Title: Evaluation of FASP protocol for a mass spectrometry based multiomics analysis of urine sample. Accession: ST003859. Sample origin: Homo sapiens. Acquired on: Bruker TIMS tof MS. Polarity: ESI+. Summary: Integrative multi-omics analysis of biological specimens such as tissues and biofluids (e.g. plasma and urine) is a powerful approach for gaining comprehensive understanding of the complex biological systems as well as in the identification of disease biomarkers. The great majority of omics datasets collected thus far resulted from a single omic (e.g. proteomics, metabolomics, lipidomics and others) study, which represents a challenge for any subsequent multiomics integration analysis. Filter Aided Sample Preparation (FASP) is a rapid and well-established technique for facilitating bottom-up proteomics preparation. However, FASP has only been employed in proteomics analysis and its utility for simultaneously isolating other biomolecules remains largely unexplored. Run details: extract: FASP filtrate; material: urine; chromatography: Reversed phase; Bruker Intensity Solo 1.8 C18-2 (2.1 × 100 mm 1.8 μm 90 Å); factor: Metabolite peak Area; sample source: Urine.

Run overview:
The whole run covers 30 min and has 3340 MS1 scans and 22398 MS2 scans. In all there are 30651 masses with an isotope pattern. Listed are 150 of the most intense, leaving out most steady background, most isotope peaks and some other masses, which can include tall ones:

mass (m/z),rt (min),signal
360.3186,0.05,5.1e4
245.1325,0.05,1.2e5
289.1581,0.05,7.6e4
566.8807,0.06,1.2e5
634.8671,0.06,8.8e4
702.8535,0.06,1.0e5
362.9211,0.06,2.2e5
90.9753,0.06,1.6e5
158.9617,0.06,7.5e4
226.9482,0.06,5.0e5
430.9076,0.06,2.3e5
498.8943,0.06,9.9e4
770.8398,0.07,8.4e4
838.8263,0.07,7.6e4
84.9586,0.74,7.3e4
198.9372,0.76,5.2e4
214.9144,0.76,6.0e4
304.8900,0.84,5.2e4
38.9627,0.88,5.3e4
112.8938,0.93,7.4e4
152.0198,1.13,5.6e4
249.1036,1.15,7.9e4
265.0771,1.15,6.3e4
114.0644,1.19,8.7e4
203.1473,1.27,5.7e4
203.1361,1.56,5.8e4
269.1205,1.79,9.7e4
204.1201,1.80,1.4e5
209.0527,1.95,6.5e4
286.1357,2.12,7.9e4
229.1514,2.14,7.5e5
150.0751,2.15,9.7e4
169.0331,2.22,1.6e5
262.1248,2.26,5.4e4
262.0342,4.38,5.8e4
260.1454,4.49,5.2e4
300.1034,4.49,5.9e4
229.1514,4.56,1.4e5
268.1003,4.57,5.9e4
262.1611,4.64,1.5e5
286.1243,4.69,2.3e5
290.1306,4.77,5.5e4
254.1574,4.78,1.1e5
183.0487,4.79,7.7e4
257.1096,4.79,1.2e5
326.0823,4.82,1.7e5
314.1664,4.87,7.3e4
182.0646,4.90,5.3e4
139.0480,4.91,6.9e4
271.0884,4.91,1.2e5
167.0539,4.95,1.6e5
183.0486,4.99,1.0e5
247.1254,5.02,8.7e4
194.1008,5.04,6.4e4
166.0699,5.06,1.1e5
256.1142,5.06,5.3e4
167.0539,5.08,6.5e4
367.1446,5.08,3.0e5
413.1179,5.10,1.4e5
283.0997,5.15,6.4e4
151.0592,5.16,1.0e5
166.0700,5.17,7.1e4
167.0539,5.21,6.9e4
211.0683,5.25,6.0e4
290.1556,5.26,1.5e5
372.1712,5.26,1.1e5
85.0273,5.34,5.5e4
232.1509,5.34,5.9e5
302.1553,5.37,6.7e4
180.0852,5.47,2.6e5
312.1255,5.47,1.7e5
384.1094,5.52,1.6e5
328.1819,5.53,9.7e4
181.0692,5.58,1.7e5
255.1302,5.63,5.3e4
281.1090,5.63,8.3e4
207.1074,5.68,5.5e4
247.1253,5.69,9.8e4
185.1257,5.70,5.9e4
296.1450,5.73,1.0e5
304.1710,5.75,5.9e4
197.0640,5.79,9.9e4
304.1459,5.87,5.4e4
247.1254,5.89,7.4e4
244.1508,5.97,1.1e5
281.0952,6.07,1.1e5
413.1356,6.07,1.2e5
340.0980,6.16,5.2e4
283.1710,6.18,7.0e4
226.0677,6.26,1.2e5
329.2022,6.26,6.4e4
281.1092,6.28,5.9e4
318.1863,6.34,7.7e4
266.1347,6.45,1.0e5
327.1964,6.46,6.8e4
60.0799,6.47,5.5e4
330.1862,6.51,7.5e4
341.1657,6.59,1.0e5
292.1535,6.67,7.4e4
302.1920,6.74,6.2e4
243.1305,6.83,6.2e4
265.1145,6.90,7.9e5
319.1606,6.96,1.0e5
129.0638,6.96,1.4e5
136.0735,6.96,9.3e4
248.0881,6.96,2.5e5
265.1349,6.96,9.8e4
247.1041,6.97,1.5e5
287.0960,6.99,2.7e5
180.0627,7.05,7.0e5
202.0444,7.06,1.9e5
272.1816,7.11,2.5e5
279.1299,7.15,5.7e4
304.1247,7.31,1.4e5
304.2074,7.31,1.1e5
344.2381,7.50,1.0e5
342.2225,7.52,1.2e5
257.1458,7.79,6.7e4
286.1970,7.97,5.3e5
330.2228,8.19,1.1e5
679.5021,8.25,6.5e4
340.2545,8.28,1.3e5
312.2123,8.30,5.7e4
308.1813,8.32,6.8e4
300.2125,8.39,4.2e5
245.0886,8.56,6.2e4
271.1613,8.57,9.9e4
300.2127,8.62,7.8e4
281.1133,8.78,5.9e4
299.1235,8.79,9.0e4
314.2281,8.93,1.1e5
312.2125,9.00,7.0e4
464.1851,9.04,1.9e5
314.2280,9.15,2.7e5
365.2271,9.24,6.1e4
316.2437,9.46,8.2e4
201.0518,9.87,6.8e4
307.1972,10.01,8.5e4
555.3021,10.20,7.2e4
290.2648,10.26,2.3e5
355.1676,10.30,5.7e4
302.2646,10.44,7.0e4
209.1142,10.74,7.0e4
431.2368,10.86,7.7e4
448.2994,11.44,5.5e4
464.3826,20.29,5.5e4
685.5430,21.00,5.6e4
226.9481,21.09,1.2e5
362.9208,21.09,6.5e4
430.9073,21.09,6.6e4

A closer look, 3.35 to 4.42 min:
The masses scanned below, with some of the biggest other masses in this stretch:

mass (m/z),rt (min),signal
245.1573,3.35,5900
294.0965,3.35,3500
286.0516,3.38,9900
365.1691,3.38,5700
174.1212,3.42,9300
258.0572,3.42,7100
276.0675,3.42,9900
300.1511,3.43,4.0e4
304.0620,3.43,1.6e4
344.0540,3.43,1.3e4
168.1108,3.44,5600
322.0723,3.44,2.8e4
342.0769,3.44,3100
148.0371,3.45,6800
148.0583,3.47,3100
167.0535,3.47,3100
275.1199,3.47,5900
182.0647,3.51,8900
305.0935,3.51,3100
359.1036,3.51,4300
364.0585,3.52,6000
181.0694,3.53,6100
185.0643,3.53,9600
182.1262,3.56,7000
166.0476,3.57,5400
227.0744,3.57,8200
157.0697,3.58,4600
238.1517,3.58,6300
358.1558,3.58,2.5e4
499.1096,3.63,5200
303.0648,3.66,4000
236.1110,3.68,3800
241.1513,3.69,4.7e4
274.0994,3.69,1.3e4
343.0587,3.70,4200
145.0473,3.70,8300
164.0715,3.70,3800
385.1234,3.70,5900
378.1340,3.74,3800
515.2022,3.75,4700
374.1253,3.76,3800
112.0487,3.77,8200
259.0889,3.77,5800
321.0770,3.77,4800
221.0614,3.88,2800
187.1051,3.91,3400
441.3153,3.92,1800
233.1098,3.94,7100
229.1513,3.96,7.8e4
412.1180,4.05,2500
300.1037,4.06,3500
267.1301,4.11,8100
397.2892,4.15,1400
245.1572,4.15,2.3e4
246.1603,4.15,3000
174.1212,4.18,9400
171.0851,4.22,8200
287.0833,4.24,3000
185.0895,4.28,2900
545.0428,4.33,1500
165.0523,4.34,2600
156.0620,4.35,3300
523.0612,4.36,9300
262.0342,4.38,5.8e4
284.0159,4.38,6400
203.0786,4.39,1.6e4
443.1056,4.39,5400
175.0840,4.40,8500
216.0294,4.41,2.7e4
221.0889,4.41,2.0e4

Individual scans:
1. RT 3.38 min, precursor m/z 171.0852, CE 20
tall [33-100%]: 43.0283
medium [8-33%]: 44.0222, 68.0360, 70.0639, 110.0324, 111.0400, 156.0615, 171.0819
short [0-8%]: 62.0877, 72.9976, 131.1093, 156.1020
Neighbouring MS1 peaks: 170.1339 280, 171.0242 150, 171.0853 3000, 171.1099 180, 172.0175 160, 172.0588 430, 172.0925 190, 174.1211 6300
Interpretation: Composition C6H11N4O2+; not identified further. Class: Diazines.
Fragment ions: 110.0324: C4H4N3O+ | 70.0639: C4H8N+

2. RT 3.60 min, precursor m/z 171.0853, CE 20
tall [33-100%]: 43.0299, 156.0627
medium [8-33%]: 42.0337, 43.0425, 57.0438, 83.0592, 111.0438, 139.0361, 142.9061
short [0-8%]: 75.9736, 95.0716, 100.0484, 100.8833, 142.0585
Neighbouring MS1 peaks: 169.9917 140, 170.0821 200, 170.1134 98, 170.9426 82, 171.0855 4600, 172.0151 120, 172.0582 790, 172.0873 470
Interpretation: Composition C6H11N4O2+; not identified further. Class: Diazines.
Fragment ions: 83.0592: C4H7N2+ | 57.0438: C2H5N2+ | 42.0337: C2H4N+

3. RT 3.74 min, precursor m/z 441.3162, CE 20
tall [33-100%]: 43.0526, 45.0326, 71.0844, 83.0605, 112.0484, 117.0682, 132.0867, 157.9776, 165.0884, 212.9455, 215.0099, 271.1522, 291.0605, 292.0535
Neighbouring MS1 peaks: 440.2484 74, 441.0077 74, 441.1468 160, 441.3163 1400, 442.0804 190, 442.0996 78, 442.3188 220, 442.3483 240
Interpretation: Low-mass fragments fit 112.0484 C4H6N3O+, 83.0605 C4H7N2+, 71.0844 C5H11+, 45.0326 C2H5O+, 43.0526 C3H7+. No confident formula. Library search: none.

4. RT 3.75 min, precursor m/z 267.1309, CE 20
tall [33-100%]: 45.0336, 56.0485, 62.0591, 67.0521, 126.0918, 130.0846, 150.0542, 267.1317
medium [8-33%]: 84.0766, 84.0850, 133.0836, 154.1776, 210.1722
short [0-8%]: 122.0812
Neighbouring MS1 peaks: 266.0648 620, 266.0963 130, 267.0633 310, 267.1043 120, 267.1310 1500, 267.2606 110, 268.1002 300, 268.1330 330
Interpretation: Low-mass fragments fit 62.0591 C2H8NO+, 56.0485 C3H6N+, 45.0336 C2H5O+. Tentative formulas, best first: C13H19N2O4+, score 0.40. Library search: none.

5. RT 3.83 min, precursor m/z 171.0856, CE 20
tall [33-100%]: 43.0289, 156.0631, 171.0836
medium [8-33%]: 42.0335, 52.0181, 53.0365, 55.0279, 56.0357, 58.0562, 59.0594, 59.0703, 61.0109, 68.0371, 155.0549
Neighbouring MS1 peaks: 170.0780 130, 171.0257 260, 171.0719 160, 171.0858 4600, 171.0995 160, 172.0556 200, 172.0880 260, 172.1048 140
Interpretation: Best ion formula, uncertain: C6H11N4O2+. Class: Diazines.
Fragment ions: 155.0549: C5H7N4O2+ | 59.0594: C2H7N2+ | 55.0279: C2H3N2+ | 53.0365: C4H5+ | 52.0181: C3H2N+ | 42.0335: C2H4N+

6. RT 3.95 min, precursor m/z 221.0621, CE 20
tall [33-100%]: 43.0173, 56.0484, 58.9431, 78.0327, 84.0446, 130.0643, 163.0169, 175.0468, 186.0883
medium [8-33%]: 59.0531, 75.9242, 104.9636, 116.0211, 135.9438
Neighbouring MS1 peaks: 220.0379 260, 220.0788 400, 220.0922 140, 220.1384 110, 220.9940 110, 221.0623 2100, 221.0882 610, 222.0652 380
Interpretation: Best ion formula, uncertain: C7H10N4NaO3+. This ion alone may not settle the call.

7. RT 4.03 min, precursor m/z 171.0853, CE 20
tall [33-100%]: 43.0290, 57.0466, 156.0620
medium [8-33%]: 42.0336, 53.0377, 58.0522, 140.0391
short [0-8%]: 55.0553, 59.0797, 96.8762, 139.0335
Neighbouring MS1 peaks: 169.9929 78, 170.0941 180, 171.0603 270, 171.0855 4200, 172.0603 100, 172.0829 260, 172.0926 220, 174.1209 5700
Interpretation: Composition C6H11N4O2+; not identified further. Class: Diazines.
Fragment ions: 53.0377: C4H5+ | 42.0336: C2H4N+

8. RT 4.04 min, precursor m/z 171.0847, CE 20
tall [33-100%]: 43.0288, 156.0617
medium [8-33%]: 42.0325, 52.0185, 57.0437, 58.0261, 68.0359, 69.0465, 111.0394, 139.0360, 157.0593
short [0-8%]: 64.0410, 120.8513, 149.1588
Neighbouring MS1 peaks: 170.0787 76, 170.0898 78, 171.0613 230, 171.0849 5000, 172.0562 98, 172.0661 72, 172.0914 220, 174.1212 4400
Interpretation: Composition C6H11N4O2+; not identified further. Class: Diazines.
Fragment ions: 57.0437: C2H5N2+ | 52.0185: C3H2N+ | 42.0325: C2H4N+

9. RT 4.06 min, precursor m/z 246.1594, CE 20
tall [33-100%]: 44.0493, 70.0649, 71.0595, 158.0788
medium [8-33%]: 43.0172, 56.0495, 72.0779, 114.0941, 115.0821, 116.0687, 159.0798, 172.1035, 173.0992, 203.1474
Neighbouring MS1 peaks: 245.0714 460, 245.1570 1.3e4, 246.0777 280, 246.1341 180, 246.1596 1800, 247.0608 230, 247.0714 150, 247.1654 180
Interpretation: Best ion formula, uncertain: C10H21N4O3+. The selected precursor is its M+1 isotope peak.

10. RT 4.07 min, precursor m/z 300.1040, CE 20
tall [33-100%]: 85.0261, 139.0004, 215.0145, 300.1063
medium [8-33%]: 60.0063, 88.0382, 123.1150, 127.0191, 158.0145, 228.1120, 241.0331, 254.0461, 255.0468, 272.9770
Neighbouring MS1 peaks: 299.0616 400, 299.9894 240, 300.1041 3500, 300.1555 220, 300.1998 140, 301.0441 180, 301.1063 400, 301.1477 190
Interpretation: Best ion formula, uncertain: C13H18NO7+. A better scan would help confirm this.
Fragment ions: 300.1063: C13H18NO7+ precursor | 255.0468: C11H11O7+ | 241.0331: C10H9O7+ | 123.1150: C9H15+ | 88.0382: C3H6NO2+ | 85.0261: C4H5O2+ | 60.0063: CH2NO2+

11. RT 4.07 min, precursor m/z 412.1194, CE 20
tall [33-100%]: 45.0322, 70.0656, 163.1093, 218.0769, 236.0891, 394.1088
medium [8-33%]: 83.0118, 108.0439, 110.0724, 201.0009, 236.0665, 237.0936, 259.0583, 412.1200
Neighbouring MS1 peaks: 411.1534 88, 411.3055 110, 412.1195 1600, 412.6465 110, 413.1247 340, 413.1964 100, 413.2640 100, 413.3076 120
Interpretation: Neutral losses: H2O to 394.1088, C6H8O6 to 236.0891. Tentative formulas, best first: C18H22NO10+, score 0.62; C22H22NO5S+, score 0.32. If right, neutral C18H21NO10, [M+H]+. Under C18H22NO10+: assigned ions: 394.1088 C18H20NO9+, 259.0583 C14H11O5+, 236.0891 C12H14NO4+, 201.0009 C7H5O7+, 163.1093 C11H15O+, 108.0439 C6H6NO+, 83.0118 C4H3O2+, 70.0656 C4H8N+, 45.0322 C2H5O+. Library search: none.

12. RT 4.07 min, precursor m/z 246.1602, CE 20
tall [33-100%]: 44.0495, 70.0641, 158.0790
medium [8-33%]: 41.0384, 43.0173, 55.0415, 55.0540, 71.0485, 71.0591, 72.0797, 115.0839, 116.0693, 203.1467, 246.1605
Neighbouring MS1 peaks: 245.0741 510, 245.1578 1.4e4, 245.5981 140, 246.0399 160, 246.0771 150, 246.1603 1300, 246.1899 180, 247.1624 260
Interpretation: Low-mass fragments fit 72.0797 C4H10N+, 71.0591 C3H7N2+, 70.0641 C4H8N+, 55.0540 C4H7+, 44.0495 C2H6N+, 43.0173 C2H3O+, 41.0384 C3H5+. Possible markers: 70.0641 (proline immonium). No confident formula. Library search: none.

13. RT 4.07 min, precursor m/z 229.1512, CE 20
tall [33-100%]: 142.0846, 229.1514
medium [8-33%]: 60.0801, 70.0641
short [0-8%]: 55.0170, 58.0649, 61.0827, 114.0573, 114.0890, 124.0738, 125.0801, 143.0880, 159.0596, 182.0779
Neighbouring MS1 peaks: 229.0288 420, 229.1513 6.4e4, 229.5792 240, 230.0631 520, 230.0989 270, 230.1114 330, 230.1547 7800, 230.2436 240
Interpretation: [M]+ of C11H21N2O3; best candidate, uncertain: Tmap, CC(C(=O)N1CCCC1C(=O)[O-])[N+](C)(C)C. Class: Carboxylic acids and derivatives.
Ranked candidates for C11H20N2O3 [M]+: Tmap, CC(C(=O)N1CCCC1C(=O)[O-])[N+](C)(C)C 69% | something else 31%
Fragment ions: 229.1514: C11H21N2O3+ precursor | 142.0846: C7H12NO2+ | 124.0738: C7H10NO+ | 114.0890: C6H12NO+ | 70.0641: C4H8N+ | 60.0801: C3H10N+ | 58.0649: C3H8N+

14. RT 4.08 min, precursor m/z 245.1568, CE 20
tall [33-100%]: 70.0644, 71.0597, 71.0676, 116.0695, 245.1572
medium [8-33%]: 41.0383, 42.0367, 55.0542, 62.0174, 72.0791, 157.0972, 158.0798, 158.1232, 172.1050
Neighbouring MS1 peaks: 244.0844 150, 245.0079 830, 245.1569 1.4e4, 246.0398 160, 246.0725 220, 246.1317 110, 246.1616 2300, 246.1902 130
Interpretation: Ion C10H21N4O3+, likely [M+H]+ of C10H20N4O3; structure open. Class: Carboxylic acids and derivatives.
Ranked candidates for C10H20N4O3 [M+H]+: CN=C(NC)NCCCC(NC(C)=O)C(=O)O (in silico) 21% | something else 79%
Fragment ions: 245.1572: C10H21N4O3+ precursor | 158.0798: C7H12NO3+ | 157.0972: C7H13N2O2+ | 116.0695: C5H10NO2+ | 72.0791: C4H10N+ | 71.0597: C3H7N2+ | 70.0644: C4H8N+ | 55.0542: C4H7+ | 41.0383: C3H5+

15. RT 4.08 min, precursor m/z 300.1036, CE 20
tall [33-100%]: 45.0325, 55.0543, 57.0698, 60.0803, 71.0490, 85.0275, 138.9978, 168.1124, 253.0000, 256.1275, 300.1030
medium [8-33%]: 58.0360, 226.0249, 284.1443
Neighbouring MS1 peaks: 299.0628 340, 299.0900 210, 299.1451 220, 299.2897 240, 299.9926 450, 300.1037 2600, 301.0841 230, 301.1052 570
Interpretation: Best ion formula, uncertain: C13H18NO7+. A better scan would help confirm this.
Fragment ions: 300.1030: C13H18NO7+ precursor | 85.0275: C4H5O2+ | 71.0490: C4H7O+ | 60.0803: C3H10N+ | 57.0698: C4H9+ | 55.0543: C4H7+ | 45.0325: C2H5O+

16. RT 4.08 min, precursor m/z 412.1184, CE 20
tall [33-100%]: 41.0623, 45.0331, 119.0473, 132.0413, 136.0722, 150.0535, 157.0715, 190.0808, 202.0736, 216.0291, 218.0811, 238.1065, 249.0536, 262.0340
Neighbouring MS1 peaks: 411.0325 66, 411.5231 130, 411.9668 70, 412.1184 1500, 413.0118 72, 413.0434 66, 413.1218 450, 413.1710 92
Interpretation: Low-mass fragments fit 45.0331 C2H5O+. Tentative formulas, best first: C18H22NO10+, score 0.25. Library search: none.

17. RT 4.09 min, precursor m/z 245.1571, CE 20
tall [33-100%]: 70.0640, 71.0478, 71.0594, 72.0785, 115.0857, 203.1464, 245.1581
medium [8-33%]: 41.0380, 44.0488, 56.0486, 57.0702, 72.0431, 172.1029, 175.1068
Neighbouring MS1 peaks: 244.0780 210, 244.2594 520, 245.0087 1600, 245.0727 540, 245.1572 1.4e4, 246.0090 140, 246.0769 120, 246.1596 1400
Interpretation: Ion C10H21N4O3+, likely [M+H]+ of C10H20N4O3; structure open. Class: Carboxylic acids and derivatives.
Ranked candidates for C10H20N4O3 [M+H]+: CN=C(NC)NCCCC(NC(C)=O)C(=O)O (in silico) 21% | something else 79%
Fragment ions: 245.1581: C10H21N4O3+ precursor | 175.1068: C7H15N2O3+ | 115.0857: C5H11N2O+ | 72.0431: C3H6NO+ | 71.0594: C3H7N2+ | 71.0478: C4H7O+ | 70.0640: C4H8N+ | 57.0702: C4H9+ | 56.0486: C3H6N+ | 44.0488: C2H6N+ | 41.0380: C3H5+

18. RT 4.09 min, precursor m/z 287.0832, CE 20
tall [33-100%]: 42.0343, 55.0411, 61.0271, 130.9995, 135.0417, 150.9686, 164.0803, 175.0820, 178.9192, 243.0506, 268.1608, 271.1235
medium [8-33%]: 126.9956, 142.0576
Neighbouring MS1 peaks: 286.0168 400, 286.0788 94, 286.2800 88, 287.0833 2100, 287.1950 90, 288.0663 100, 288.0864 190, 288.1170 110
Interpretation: Low-mass fragments fit 61.0271 C2H5O2+, 42.0343 C2H4N+. No confident formula. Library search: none.

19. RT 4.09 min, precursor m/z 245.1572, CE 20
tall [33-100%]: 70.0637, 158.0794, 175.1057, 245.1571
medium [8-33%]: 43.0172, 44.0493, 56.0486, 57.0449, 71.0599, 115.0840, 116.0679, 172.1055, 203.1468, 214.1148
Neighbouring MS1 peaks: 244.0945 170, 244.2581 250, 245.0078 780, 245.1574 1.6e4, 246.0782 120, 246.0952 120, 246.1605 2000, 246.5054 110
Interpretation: Ion C10H21N4O3+, likely [M+H]+ of C10H20N4O3; structure open. Class: Carboxylic acids and derivatives.
Ranked candidates for C10H20N4O3 [M+H]+: CN=C(NC)NCCCC(NC(C)=O)C(=O)O (in silico) 21% | something else 79%
Fragment ions: 245.1571: C10H21N4O3+ precursor | 203.1468: C8H19N4O2+ | 175.1057: C7H15N2O3+ | 172.1055: C7H14N3O2+ | 158.0794: C7H12NO3+ | 71.0599: C3H7N2+ | 70.0637: C4H8N+ | 57.0449: C2H5N2+ | 56.0486: C3H6N+ | 44.0493: C2H6N+ | 43.0172: C2H3O+

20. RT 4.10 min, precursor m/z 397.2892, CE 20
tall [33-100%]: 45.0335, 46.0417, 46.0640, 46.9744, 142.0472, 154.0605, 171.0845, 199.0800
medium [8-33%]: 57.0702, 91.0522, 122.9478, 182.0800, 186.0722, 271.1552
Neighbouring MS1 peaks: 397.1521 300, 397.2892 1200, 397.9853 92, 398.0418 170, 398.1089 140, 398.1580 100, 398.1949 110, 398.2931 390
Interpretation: Low-mass fragments fit 57.0702 C4H9+, 46.0640 C2H8N+, 45.0335 C2H5O+. No confident formula. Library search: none.

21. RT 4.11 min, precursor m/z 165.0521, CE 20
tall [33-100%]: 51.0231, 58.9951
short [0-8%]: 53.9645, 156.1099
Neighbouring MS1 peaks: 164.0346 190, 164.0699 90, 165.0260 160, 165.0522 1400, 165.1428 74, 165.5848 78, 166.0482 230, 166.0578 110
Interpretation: Composition C9H9O3+; not identified further. A better scan would help confirm this.
Fragment ions: 51.0231: C4H3+

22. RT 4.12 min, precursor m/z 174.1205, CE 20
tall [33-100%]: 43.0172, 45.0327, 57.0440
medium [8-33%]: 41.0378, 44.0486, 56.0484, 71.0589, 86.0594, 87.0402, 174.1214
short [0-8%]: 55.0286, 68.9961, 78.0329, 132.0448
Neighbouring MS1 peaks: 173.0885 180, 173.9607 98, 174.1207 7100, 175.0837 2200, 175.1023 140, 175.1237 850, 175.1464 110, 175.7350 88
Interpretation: Composition C7H16N3O2+; not identified further.
Fragment ions: 174.1214: C7H16N3O2+ precursor | 86.0594: C4H8NO+ | 78.0329: C5H4N+ | 71.0589: C3H7N2+ | 68.9961: C3HO2+ | 57.0440: C2H5N2+ | 56.0484: C3H6N+ | 55.0286: C2H3N2+ | 45.0327: C2H5O+ | 44.0486: C2H6N+ | 43.0172: C2H3O+ | 41.0378: C3H5+

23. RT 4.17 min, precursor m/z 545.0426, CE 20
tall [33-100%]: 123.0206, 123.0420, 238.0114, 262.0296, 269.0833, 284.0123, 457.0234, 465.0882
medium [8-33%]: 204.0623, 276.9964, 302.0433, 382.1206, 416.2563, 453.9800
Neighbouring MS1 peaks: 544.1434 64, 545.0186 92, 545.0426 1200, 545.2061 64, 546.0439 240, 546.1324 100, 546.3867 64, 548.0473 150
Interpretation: Composition C18H22N2NaO12S2+; not identified further. This ion alone may not settle the call.
Fragment ions: 465.0882: C18H22N2NaO9S+ | 453.9800: C15H13NNaO10S2+

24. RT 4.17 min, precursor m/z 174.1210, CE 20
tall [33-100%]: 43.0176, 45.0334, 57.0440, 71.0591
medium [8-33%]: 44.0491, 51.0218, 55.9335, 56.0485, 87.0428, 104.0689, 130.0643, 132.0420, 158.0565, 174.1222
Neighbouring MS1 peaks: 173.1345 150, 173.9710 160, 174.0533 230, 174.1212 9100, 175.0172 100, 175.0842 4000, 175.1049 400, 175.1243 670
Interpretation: Composition C7H16N3O2+; not identified further.
Fragment ions: 174.1222: C7H16N3O2+ precursor | 104.0689: C4H10NO2+ | 87.0428: C4H7O2+ | 71.0591: C3H7N2+ | 57.0440: C2H5N2+ | 56.0485: C3H6N+ | 51.0218: C4H3+ | 45.0334: C2H5O+ | 44.0491: C2H6N+ | 43.0176: C2H3O+

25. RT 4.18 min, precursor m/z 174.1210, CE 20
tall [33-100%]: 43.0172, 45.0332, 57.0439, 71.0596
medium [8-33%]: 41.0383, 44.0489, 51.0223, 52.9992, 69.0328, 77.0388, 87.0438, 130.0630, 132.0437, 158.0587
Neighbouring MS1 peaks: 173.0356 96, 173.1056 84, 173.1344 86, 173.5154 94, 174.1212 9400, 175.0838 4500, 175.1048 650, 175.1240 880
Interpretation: Composition C7H16N3O2+; not identified further.
Fragment ions: 87.0438: C4H7O2+ | 77.0388: C6H5+ | 71.0596: C3H7N2+ | 69.0328: C4H5O+ | 57.0439: C2H5N2+ | 51.0223: C4H3+ | 45.0332: C2H5O+ | 44.0489: C2H6N+ | 43.0172: C2H3O+ | 41.0383: C3H5+

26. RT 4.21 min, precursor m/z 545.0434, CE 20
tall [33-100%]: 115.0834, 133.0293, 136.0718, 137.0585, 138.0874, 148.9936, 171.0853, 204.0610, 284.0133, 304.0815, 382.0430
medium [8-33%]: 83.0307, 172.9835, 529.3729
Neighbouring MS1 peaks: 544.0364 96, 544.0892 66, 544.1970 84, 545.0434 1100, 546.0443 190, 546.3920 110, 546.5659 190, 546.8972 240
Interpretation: Composition C18H22N2NaO12S2+; not identified further. This ion alone may not settle the call.
Fragment ions: 204.0610: C9H11NNaO3+ | 148.9936: C4H2N2NaO3+ | 138.0874: C6H13NNaO+ | 136.0718: C6H11NNaO+

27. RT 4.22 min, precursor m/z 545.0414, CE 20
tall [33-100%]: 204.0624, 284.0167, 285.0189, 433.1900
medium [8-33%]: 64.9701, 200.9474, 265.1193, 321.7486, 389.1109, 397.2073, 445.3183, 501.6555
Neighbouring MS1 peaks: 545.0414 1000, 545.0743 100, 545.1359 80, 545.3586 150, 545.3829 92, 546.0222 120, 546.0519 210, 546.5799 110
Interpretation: Composition C18H22N2NaO12S2+; not identified further. This ion alone may not settle the call.
Fragment ions: 64.9701: HO2S+

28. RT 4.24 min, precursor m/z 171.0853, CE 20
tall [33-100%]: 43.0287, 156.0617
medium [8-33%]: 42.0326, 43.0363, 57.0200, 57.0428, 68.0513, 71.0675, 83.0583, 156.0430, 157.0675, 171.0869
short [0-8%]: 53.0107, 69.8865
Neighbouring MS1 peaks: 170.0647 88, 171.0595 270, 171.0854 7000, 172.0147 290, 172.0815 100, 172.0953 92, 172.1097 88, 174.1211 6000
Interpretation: Composition C6H11N4O2+; not identified further. Class: Diazines.
Fragment ions: 171.0869: C6H11N4O2+ precursor | 83.0583: C4H7N2+ | 57.0428: C2H5N2+ | 42.0326: C2H4N+

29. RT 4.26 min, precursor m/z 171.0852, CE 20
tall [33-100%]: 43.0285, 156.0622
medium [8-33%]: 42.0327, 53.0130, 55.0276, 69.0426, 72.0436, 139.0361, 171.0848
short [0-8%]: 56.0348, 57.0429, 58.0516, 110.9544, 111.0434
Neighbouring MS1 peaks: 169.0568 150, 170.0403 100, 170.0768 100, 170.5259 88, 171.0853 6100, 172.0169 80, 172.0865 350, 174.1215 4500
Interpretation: Composition C6H11N4O2+; not identified further. Class: Diazines.
Fragment ions: 171.0848: C6H11N4O2+ precursor | 72.0436: C3H6NO+ | 69.0426: C3H5N2+ | 57.0429: C2H5N2+ | 55.0276: C2H3N2+ | 53.0130: C2HN2+ | 42.0327: C2H4N+

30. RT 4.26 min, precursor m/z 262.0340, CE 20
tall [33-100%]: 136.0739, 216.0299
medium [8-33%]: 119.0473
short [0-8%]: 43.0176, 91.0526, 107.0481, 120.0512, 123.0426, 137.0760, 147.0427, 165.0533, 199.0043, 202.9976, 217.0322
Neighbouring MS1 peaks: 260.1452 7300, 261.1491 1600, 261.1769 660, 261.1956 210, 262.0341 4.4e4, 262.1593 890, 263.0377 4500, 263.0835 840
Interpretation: [M+H]+ of C9H11NO6S, probably tyrosine O-sulfate, NC(Cc1ccc(OS(=O)(=O)O)cc1)C(=O)O. Class: Carboxylic acids and derivatives.
Ranked candidates for C9H11NO6S [M+H]+: tyrosine O-sulfate, NC(Cc1ccc(OS(=O)(=O)O)cc1)C(=O)O 76% | something else 24%
Fragment ions: 216.0299: C8H10NO4S+ | 202.9976: C7H7O5S+ | 199.0043: C8H7O4S+ | 165.0533: C9H9O3+ | 136.0739: C8H10NO+ tyrosine immonium | 123.0426: C7H7O2+ | 119.0473: C8H7O+ | 107.0481: C7H7O+ hydroxybenzyl | 91.0526: C7H7+ benzyl/tropylium

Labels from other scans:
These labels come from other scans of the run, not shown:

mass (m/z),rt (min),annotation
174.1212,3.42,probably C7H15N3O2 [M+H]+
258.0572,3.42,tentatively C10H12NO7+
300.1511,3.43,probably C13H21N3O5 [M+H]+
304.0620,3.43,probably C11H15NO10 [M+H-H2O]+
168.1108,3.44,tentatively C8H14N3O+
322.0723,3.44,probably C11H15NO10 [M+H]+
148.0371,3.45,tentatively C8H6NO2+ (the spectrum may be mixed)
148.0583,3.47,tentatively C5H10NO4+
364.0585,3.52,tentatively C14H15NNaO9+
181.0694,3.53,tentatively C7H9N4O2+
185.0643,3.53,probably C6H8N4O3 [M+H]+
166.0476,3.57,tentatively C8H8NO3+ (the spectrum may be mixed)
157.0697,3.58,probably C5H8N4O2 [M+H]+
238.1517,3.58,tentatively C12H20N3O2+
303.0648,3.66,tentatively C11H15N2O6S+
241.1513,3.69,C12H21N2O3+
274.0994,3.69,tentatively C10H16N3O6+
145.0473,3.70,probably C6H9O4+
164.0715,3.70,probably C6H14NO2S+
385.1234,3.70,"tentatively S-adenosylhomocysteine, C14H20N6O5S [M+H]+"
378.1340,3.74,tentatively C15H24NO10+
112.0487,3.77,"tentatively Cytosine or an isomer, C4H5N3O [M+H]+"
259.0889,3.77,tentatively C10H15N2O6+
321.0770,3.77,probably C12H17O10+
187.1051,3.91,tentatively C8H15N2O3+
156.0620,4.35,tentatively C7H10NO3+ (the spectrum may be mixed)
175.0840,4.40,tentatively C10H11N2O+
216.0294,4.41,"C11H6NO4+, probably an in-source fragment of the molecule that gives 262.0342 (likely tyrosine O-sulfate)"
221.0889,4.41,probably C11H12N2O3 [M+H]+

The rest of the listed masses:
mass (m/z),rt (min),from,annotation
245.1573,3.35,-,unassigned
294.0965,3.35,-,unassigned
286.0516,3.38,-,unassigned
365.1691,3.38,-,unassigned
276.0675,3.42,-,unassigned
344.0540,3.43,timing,probably [M+Na]+ of the molecule that gives 322.0723 (C11H15NO10)
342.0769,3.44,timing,probably [M+H]+ of the molecule that gives 364.0585 (tentatively C14H15NO9)
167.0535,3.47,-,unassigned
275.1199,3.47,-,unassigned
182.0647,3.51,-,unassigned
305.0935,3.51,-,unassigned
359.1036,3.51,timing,probably [M+NH4]+ of the molecule that gives 364.0585 (tentatively C14H15NO9)
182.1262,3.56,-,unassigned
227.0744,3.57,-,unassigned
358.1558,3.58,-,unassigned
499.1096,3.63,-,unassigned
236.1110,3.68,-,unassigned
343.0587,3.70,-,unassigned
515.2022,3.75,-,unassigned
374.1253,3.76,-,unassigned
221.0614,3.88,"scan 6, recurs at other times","tentatively C7H10N4NaO3+ (perhaps background, or a peak's tail)"
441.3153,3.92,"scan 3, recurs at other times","unassigned (perhaps background, or a peak's tail)"
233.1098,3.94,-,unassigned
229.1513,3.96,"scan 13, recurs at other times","tentatively Tmap, C11H21N2O3 [M]+ (perhaps background, or a peak's tail)"
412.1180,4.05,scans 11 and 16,unassigned
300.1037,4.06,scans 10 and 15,tentatively C13H18NO7+
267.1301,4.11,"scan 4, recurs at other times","unassigned (perhaps background, or a peak's tail)"
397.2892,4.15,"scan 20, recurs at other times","unassigned (perhaps background, or a peak's tail)"
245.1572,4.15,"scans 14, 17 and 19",probably C10H20N4O3 [M+H]+
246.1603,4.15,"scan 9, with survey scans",probably an isotope peak of 245.1572
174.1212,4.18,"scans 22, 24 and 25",C7H16N3O2+
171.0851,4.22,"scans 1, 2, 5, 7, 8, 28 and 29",C6H11N4O2+
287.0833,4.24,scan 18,unassigned
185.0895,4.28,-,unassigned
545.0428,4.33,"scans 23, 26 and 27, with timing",probably [2M+Na]+ of the molecule that gives 262.0342 (likely tyrosine O-sulfate)
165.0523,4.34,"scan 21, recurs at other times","probably C9H9O3+ (perhaps background, or a peak's tail)"
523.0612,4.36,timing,probably [2M+H]+ of the molecule that gives 262.0342 (likely tyrosine O-sulfate)
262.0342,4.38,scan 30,"likely tyrosine O-sulfate, C9H11NO6S [M+H]+"
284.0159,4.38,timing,probably [M+Na]+ of the molecule that gives 262.0342 (likely tyrosine O-sulfate)
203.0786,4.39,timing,probably [M+H-H2O]+ of the molecule that gives 221.0889 (C11H12N2O3)
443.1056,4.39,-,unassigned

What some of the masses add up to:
- At 3.44 min, 2 masses probably come from one molecule, C11H15NO10: 322.0723 [M+H]+ and 344.0540 [M+Na]+.
- At 3.52 min, 3 masses probably come from one molecule, C14H15NO9: 364.0585 [M+Na]+, 342.0769 [M+H]+ and 359.1036 [M+NH4]+.
- At 4.38 min, 5 masses probably come from one molecule, likely tyrosine O-sulfate (C9H11NO6S): 262.0342 [M+H]+, 284.0159 [M+Na]+, 523.0612 [2M+H]+, 545.0428 [2M+Na]+ and 216.0294 fragment.
- At 4.41 min, 2 masses probably come from one molecule, C11H12N2O3: 221.0889 [M+H]+ and 203.0786 [M+H-H2O]+.